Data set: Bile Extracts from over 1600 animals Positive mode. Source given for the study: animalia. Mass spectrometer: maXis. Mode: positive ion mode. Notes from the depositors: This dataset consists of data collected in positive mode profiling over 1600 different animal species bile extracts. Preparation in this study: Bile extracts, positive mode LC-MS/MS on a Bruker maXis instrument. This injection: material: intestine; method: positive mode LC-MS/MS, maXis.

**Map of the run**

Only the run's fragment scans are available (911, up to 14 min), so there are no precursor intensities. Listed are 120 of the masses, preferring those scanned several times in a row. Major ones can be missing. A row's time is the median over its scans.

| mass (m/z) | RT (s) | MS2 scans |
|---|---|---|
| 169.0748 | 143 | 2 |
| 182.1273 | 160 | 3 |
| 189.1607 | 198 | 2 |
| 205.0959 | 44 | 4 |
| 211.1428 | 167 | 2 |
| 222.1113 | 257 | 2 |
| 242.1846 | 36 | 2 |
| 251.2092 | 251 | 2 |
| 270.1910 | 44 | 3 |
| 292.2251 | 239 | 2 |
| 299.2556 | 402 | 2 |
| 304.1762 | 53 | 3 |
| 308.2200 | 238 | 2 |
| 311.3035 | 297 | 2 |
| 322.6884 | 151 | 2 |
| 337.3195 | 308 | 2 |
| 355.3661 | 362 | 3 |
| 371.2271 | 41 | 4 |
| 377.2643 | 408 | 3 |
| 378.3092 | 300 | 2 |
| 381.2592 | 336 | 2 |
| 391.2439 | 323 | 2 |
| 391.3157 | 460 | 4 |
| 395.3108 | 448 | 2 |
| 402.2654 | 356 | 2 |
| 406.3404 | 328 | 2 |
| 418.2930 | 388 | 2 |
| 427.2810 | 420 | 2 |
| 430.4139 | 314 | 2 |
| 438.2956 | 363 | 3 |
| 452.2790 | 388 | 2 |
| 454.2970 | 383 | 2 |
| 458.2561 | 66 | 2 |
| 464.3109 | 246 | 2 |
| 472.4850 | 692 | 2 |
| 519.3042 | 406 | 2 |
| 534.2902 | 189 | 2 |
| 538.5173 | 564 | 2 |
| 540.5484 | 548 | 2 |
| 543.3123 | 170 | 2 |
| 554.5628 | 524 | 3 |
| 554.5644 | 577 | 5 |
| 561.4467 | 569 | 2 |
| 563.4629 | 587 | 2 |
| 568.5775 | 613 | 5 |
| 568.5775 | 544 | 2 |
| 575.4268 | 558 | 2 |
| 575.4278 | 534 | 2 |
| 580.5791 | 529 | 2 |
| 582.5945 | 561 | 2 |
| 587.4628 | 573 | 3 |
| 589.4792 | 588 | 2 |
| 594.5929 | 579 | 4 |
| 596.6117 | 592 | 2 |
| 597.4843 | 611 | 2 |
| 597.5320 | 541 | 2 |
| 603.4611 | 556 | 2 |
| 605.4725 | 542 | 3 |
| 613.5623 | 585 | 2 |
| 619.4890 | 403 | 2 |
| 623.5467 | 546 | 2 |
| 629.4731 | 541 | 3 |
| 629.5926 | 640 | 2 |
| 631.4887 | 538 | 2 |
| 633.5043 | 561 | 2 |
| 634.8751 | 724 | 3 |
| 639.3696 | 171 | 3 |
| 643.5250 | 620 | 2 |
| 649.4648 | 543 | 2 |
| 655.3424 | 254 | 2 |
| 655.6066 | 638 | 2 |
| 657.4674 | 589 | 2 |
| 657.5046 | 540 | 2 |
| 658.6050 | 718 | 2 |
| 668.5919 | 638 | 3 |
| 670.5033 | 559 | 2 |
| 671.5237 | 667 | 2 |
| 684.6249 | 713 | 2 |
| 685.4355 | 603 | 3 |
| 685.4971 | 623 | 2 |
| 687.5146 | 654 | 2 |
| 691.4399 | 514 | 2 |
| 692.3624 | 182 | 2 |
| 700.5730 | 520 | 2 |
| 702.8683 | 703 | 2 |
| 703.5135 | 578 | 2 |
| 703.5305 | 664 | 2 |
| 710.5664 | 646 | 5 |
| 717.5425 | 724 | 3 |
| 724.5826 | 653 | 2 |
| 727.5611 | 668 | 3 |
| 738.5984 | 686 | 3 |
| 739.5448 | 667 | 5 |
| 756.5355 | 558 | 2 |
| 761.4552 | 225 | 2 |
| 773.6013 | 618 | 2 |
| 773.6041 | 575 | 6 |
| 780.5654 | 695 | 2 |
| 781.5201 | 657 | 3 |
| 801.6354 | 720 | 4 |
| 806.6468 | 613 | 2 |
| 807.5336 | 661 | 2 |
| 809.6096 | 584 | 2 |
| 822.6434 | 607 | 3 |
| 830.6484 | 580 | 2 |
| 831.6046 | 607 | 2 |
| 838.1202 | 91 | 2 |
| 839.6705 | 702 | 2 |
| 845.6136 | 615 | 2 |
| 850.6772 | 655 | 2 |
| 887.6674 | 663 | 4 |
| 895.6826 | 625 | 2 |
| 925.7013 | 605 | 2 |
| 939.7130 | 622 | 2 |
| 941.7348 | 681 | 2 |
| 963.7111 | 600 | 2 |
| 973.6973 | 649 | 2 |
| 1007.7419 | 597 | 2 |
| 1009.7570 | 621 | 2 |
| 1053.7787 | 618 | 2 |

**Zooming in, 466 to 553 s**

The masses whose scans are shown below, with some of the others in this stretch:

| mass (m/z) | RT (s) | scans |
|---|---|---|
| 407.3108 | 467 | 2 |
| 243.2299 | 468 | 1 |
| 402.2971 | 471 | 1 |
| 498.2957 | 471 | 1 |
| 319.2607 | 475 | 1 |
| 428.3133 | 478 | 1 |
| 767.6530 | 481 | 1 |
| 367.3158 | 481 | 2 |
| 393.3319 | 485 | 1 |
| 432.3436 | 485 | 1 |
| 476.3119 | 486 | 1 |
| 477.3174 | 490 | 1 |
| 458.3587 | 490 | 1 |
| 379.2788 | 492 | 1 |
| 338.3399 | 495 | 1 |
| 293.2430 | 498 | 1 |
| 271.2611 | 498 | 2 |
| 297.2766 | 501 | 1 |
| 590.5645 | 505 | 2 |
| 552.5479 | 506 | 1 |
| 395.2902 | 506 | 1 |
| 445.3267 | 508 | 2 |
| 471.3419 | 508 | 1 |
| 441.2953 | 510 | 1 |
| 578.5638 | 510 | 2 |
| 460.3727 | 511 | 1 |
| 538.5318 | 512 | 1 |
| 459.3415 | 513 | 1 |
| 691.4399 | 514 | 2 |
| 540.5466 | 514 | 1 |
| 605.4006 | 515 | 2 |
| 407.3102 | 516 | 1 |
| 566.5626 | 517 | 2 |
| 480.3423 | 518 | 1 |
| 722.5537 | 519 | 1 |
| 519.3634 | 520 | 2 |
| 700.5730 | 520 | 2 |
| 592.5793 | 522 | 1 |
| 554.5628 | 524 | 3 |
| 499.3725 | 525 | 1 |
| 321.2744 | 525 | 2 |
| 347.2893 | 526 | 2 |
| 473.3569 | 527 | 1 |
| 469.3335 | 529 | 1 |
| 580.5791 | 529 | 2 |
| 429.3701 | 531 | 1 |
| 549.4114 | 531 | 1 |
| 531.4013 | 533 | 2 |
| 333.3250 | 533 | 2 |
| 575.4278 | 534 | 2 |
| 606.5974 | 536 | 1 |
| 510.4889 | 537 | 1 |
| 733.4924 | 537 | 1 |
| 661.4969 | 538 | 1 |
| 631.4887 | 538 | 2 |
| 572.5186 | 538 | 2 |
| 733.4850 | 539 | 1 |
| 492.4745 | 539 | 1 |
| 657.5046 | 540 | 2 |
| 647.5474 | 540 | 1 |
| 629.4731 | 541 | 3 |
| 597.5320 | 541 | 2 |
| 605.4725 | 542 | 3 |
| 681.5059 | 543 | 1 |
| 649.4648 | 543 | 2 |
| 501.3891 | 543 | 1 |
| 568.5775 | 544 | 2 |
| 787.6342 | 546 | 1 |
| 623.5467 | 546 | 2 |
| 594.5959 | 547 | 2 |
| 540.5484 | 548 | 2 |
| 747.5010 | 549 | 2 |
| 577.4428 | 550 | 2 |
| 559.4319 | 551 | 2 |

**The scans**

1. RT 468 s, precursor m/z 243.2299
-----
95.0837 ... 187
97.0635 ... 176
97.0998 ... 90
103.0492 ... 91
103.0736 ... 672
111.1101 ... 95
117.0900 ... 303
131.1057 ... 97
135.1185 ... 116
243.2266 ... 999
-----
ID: Tentative formulas, best first: C15H31O2+ 0.72. Top candidate: [M+H]+ of C15H30O2. Assuming C15H31O2+: fragment formulas: 131.1057 C7H15O2+, 117.0900 C6H13O2+, 103.0736 C5H11O2+, 97.0998 C7H13+, 97.0635 C6H9O+, 95.0837 C7H11+. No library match.

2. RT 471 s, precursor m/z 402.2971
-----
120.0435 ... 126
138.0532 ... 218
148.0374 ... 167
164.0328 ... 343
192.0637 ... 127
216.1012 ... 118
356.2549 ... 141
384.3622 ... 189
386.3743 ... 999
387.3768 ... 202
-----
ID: Mass differences fit C2H6O to 356.2549. No confident formula. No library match.

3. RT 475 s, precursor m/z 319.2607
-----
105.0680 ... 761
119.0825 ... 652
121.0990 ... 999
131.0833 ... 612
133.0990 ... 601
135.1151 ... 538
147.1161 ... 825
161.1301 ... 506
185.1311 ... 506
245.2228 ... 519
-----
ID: [M+H]+ of C21H34O2. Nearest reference: FA 20:4 methyl ester; the fit is partial. The chain is known only by its carbons and double bonds.
Peaks:
- 105.0680 = C8H9+
- 121.0990 = C9H13+
- 131.0833 = C10H11+
- 133.0990 = C10H13+
- 135.1151 = C10H15+
- 147.1161 = C11H15+
- 161.1301 = C12H17+
- 245.2228 = C18H29+

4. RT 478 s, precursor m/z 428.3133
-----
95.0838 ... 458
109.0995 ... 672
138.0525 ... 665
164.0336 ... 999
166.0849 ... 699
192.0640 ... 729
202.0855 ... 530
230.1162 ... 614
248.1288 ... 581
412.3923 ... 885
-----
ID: No confident formula. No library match.

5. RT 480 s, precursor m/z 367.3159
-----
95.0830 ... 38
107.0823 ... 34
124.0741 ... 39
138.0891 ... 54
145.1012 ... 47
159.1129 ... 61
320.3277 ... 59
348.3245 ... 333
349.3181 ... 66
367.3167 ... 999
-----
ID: By mass alone: 145.1012 C11H13+. No confident formula. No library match.

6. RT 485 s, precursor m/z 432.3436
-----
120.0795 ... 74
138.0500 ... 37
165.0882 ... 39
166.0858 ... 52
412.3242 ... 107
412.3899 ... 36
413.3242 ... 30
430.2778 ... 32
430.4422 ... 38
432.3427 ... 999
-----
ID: Tentative composition C27H46NO3+. This scan alone may not settle the call.

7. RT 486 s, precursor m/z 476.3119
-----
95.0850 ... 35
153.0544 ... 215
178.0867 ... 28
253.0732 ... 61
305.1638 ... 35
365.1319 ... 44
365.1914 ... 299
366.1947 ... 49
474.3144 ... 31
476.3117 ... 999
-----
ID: By mass alone: 95.0850 C7H11+. No confident formula. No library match.

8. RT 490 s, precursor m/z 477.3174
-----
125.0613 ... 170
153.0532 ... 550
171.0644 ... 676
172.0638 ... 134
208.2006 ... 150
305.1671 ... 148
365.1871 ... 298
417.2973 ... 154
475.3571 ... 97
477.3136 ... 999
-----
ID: Ion C26H46NaO6+, likely [M+Na]+ of C26H46O6; structure open. This scan alone may not settle the call. Confidence 0.83.
Peaks:
- 153.0532 = C8H9O3+
- 171.0644 = C8H11O4+
- 477.3136 = C26H46NaO6+ (precursor)

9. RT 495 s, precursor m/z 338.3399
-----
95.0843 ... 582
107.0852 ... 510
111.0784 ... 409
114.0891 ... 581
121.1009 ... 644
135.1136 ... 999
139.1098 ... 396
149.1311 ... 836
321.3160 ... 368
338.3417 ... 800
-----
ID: A weak lead: FA 22:1 amide, C22H43NO, [M+H]+. Confidence 0.55.
Peaks:
- 95.0843 = C7H11+
- 107.0852 = C8H11+
- 111.0784 = C7H11O+
- 121.1009 = C9H13+
- 139.1098 = C9H15O+
- 149.1311 = C11H17+
- 338.3417 = C22H44NO+ (precursor)

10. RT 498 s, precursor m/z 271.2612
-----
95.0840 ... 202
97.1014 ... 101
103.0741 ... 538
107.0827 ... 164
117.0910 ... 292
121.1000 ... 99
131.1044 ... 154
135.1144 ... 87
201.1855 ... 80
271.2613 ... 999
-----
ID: Likely Methyl hexadecanoate, CCCCCCCCCCCCCCCC(=O)OC or a close isomer (C17H34O2, [M+H]+). Confidence 0.89.
Peaks:
- 95.0840 = C7H11+
- 97.1014 = C7H13+
- 103.0741 = C5H11O2+
- 117.0910 = C6H13O2+
- 121.1000 = C9H13+
- 131.1044 = C7H15O2+
- 271.2613 = C17H35O2+ (precursor)
Candidates for C17H34O2 [M+H]+, with the chance of each:
- 0.38 Methyl hexadecanoate, CCCCCCCCCCCCCCCC(=O)OC
- 0.62 none of these

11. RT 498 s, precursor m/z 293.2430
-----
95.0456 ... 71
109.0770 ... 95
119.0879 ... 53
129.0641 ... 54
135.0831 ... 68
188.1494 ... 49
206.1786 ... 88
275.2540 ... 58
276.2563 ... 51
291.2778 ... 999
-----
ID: Appears at about the same time as scan 10, and together they fit one molecule, C17H34O2, as [M+H]+ there and [M+Na]+ here. That would make the ion C17H34NaO2+.

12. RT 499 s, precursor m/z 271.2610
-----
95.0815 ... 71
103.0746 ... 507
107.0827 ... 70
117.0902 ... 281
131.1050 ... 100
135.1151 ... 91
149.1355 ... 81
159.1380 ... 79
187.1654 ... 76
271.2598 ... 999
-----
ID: Likely Methyl hexadecanoate, CCCCCCCCCCCCCCCC(=O)OC or a close isomer (C17H34O2, [M+H]+). Confidence 0.77.
Peaks:
- 103.0746 = C5H11O2+
- 117.0902 = C6H13O2+
- 131.1050 = C7H15O2+
- 135.1151 = C10H15+
- 159.1380 = C9H19O2+
- 271.2598 = C17H35O2+ (precursor)
Candidates for C17H34O2 [M+H]+, with the chance of each:
- 0.28 Methyl hexadecanoate, CCCCCCCCCCCCCCCC(=O)OC
- 0.72 none of these

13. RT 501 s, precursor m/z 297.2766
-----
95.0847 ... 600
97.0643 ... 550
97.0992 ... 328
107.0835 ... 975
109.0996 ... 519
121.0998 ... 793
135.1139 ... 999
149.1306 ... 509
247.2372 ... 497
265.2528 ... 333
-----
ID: Composition C19H37O2+; not identified further. Confidence 1.00.
Peaks:
- 95.0847 = C7H11+
- 97.0643 = C6H9O+
- 97.0992 = C7H13+
- 107.0835 = C8H11+
- 109.0996 = C8H13+
- 121.0998 = C9H13+
- 149.1306 = C11H17+
- 265.2528 = C18H33O+

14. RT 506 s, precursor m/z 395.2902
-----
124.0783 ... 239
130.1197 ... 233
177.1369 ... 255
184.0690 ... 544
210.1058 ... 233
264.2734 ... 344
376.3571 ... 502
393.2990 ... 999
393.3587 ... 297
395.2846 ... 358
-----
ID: Tentative composition C25H40NaO2+. This ion alone may not settle the call.

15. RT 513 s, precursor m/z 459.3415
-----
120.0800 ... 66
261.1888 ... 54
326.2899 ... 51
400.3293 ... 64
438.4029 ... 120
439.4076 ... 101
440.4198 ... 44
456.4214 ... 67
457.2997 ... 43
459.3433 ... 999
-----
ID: By mass alone: 120.0800 C8H10N+. Often a marker: 120.0800 (phenylalanine immonium); isomers are possible. No confident formula. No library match.

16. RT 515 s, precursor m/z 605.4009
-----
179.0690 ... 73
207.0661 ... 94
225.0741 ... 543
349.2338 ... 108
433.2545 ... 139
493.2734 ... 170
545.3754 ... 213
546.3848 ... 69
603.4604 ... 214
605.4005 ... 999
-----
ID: Tentative composition C33H58NaO8+. Confidence 0.63.
Peaks:
- 179.0690 = C10H11O3+
- 225.0741 = C11H13O5+
- 433.2545 = C23H38NaO6+
- 493.2734 = C25H42NaO8+
- 545.3754 = C31H54NaO6+
- 605.4005 = C33H58NaO8+ (precursor)

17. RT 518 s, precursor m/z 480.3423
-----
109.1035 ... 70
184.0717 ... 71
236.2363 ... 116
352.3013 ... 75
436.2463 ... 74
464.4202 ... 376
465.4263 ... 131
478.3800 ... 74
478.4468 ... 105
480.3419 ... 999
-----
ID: Tentative composition C24H51NO6P+.

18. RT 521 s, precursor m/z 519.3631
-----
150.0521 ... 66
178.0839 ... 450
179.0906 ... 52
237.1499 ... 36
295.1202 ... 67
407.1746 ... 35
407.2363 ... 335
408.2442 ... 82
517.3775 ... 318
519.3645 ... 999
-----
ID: Tentative composition C29H52NaO6+. This scan alone may not settle the call.

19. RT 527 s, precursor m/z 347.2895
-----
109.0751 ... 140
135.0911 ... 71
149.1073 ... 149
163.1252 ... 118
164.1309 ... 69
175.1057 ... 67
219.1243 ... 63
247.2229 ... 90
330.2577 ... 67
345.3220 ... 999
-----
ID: Composition C21H40NaO2+; not identified further. This ion alone may not settle the call. Some main peaks are unassigned, so the spectrum may be mixed.

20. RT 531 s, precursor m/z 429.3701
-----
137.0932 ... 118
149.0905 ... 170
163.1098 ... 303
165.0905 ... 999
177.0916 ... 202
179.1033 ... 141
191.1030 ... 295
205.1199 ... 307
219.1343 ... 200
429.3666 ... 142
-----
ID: Composition C29H49O2+; not identified further. Confidence 0.97.
Peaks:
- 163.1098 = C11H15O+
- 165.0905 = C10H13O2+
- 205.1199 = C13H17O2+
- 429.3666 = C29H49O2+ (precursor)

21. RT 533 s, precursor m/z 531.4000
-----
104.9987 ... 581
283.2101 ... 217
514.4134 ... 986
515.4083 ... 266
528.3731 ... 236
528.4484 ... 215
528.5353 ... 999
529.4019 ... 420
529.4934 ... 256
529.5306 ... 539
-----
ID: Tentative composition C30H59O5S+. This scan alone may not settle the call.

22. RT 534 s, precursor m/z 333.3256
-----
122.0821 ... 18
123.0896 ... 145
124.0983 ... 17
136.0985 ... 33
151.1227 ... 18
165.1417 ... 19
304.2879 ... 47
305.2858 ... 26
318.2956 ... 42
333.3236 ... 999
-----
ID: Ion C22H41N2+, likely [M+H]+ of C22H40N2; structure open. Confidence 0.70.
Peaks:
- 123.0896 = C7H11N2+
- 151.1227 = C9H15N2+
- 333.3236 = C22H41N2+ (precursor)

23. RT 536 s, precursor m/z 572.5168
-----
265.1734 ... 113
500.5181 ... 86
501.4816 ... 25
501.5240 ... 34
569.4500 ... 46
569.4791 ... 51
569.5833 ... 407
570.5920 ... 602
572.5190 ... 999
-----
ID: Tentative composition C34H70NO5+. This scan alone may not settle the call.

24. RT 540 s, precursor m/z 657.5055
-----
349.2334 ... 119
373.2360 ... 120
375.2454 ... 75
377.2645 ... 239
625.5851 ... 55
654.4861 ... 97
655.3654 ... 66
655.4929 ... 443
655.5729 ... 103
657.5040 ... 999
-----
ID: Tentative composition C39H70NaO6+. This scan alone may not settle the call.

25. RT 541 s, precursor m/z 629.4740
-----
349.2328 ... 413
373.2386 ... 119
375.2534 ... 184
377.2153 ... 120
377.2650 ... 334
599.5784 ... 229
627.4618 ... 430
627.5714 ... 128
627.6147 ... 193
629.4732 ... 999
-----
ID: Tentative composition C37H66NaO6+. This scan alone may not settle the call.

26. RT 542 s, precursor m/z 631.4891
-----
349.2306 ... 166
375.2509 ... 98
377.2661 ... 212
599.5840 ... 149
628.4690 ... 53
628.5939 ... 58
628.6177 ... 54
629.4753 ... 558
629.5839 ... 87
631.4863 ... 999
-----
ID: Composition C37H68NaO6+; not identified further. This scan alone may not settle the call.

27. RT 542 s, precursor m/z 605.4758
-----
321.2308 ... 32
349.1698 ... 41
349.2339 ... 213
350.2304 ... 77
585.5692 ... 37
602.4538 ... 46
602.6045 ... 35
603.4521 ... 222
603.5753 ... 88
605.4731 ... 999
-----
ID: Tentative composition C37H65O6+.

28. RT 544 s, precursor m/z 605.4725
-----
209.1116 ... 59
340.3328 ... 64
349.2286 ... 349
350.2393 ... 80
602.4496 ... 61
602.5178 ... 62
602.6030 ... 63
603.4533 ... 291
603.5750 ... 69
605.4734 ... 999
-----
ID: Tentative composition C37H65O6+. This scan alone may not settle the call.

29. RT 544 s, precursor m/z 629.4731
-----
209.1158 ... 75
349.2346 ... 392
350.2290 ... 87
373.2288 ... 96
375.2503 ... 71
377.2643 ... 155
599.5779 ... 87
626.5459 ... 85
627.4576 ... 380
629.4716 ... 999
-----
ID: Composition C37H66NaO6+; not identified further. This scan alone may not settle the call.

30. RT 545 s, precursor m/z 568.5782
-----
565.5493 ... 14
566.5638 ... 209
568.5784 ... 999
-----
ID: Reads as inorganic or metal-containing ion. This scan alone may not settle the call. Confidence 0.78.

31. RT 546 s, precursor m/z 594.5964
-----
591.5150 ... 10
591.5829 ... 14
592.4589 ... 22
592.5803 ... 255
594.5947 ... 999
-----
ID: Tentative formulas, best first: C42H76N+ 0.46. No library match.

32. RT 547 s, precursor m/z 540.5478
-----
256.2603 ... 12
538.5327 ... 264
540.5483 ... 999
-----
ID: Reads as inorganic or metal-containing ion. This scan alone may not settle the call. Confidence 0.74.

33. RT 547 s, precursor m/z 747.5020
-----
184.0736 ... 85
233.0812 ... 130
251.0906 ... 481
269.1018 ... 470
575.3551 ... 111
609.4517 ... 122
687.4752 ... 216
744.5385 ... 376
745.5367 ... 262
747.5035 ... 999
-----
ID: Tentative composition C43H71O10+. This scan alone may not settle the call. Confidence 0.84.
Peaks:
- 251.0906 = C13H15O5+
- 269.1018 = C13H17O6+
- 575.3551 = C33H51O8+
- 687.4752 = C41H67O8+
- 747.5035 = C43H71O10+ (precursor)

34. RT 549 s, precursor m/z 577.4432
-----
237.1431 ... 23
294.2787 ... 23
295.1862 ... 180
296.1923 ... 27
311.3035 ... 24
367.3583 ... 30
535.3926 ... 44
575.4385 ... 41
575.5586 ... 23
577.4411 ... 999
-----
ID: Tentative composition C35H61O6+.

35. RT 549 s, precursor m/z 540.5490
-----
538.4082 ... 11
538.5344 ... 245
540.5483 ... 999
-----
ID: Reads as inorganic or metal-containing ion. This scan alone may not settle the call. Confidence 0.78.

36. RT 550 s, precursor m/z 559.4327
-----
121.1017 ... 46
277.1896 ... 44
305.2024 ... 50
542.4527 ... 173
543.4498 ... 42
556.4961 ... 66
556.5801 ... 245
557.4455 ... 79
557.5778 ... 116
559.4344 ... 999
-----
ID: Tentative composition C35H59O5+. This ion alone may not settle the call.

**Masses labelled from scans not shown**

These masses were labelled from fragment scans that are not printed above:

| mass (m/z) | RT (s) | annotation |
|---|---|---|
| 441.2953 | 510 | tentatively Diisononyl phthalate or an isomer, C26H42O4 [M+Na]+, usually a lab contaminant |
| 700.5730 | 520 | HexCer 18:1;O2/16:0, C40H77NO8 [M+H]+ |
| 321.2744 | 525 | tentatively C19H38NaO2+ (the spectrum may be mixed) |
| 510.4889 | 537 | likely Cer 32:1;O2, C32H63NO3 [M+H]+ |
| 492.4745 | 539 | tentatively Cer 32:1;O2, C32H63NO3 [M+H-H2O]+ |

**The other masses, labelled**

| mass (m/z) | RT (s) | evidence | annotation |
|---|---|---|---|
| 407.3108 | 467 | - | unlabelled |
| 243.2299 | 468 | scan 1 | unlabelled |
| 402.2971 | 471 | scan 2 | unlabelled |
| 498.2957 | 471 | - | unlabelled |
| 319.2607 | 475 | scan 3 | tentatively FA 20:4 methyl ester or an isomer, C21H34O2 [M+H]+ |
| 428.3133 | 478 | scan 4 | unlabelled |
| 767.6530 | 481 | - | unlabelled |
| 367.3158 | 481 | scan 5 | unlabelled |
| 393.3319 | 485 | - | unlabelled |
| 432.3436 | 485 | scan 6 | tentatively C27H46NO3+ |
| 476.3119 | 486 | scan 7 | unlabelled |
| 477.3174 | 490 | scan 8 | probably C26H46O6 [M+Na]+ |
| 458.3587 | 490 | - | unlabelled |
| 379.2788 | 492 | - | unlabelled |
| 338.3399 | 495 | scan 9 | tentatively FA 22:1 amide, C22H43NO [M+H]+, usually a lab contaminant |
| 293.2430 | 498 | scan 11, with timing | probably [M+Na]+ of the molecule that gives 271.2611 (likely Methyl hexadecanoate or an isomer) |
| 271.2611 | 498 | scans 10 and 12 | likely Methyl hexadecanoate or an isomer, C17H34O2 [M+H]+ |
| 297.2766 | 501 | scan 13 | C19H37O2+ |
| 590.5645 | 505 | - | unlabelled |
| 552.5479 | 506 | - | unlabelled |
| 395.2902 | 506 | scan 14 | tentatively C25H40NaO2+ |
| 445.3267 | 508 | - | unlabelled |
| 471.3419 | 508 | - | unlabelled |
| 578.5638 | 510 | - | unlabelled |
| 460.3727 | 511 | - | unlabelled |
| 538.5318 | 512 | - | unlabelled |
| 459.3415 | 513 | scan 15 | unlabelled |
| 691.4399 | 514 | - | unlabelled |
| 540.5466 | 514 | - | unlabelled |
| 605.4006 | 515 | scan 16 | tentatively C33H58NaO8+ |
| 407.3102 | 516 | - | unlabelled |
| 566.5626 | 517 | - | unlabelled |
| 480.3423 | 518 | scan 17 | tentatively C24H51NO6P+ |
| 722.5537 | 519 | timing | probably [M+Na]+ of the molecule that gives 700.5730 (HexCer 18:1;O2/16:0) |
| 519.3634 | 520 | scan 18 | tentatively C29H52NaO6+ |
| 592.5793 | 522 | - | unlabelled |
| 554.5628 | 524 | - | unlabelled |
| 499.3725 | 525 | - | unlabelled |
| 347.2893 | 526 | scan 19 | probably C21H40NaO2+ (the spectrum may be mixed) |
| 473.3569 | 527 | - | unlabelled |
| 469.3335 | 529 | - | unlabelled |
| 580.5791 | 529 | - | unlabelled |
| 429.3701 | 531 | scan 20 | C29H49O2+ |
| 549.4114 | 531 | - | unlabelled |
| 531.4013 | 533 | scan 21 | tentatively C30H59O5S+ |
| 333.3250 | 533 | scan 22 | probably C22H40N2 [M+H]+ |
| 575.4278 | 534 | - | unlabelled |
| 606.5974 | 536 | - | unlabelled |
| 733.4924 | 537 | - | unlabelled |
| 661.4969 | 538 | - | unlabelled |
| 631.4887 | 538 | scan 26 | probably C37H68NaO6+ |
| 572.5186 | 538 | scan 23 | tentatively C34H70NO5+ |
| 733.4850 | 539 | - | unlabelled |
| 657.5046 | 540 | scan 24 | tentatively C39H70NaO6+ |
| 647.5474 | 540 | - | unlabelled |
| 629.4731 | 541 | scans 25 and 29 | tentatively C37H66NaO6+ |
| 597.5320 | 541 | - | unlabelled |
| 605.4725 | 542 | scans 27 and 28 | tentatively C37H65O6+ |
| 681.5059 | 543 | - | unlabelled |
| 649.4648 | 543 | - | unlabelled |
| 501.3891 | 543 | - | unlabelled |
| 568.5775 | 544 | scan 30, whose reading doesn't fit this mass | unlabelled |
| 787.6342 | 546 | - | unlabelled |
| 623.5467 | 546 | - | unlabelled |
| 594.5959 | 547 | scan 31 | unlabelled |
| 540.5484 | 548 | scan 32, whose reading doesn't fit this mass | unlabelled |
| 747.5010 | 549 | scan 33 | tentatively C43H71O10+ |
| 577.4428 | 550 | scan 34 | tentatively C35H61O6+ |
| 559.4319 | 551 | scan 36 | tentatively C35H59O5+ |

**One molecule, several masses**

- At 498 s, 2 masses probably come from one molecule, likely Methyl hexadecanoate or an isomer (C17H34O2): 271.2611 [M+H]+ and 293.2430 [M+Na]+.
- At 520 s, 2 masses probably come from one molecule, HexCer 18:1;O2/16:0 (C40H77NO8): 700.5730 [M+H]+ and 722.5537 [M+Na]+.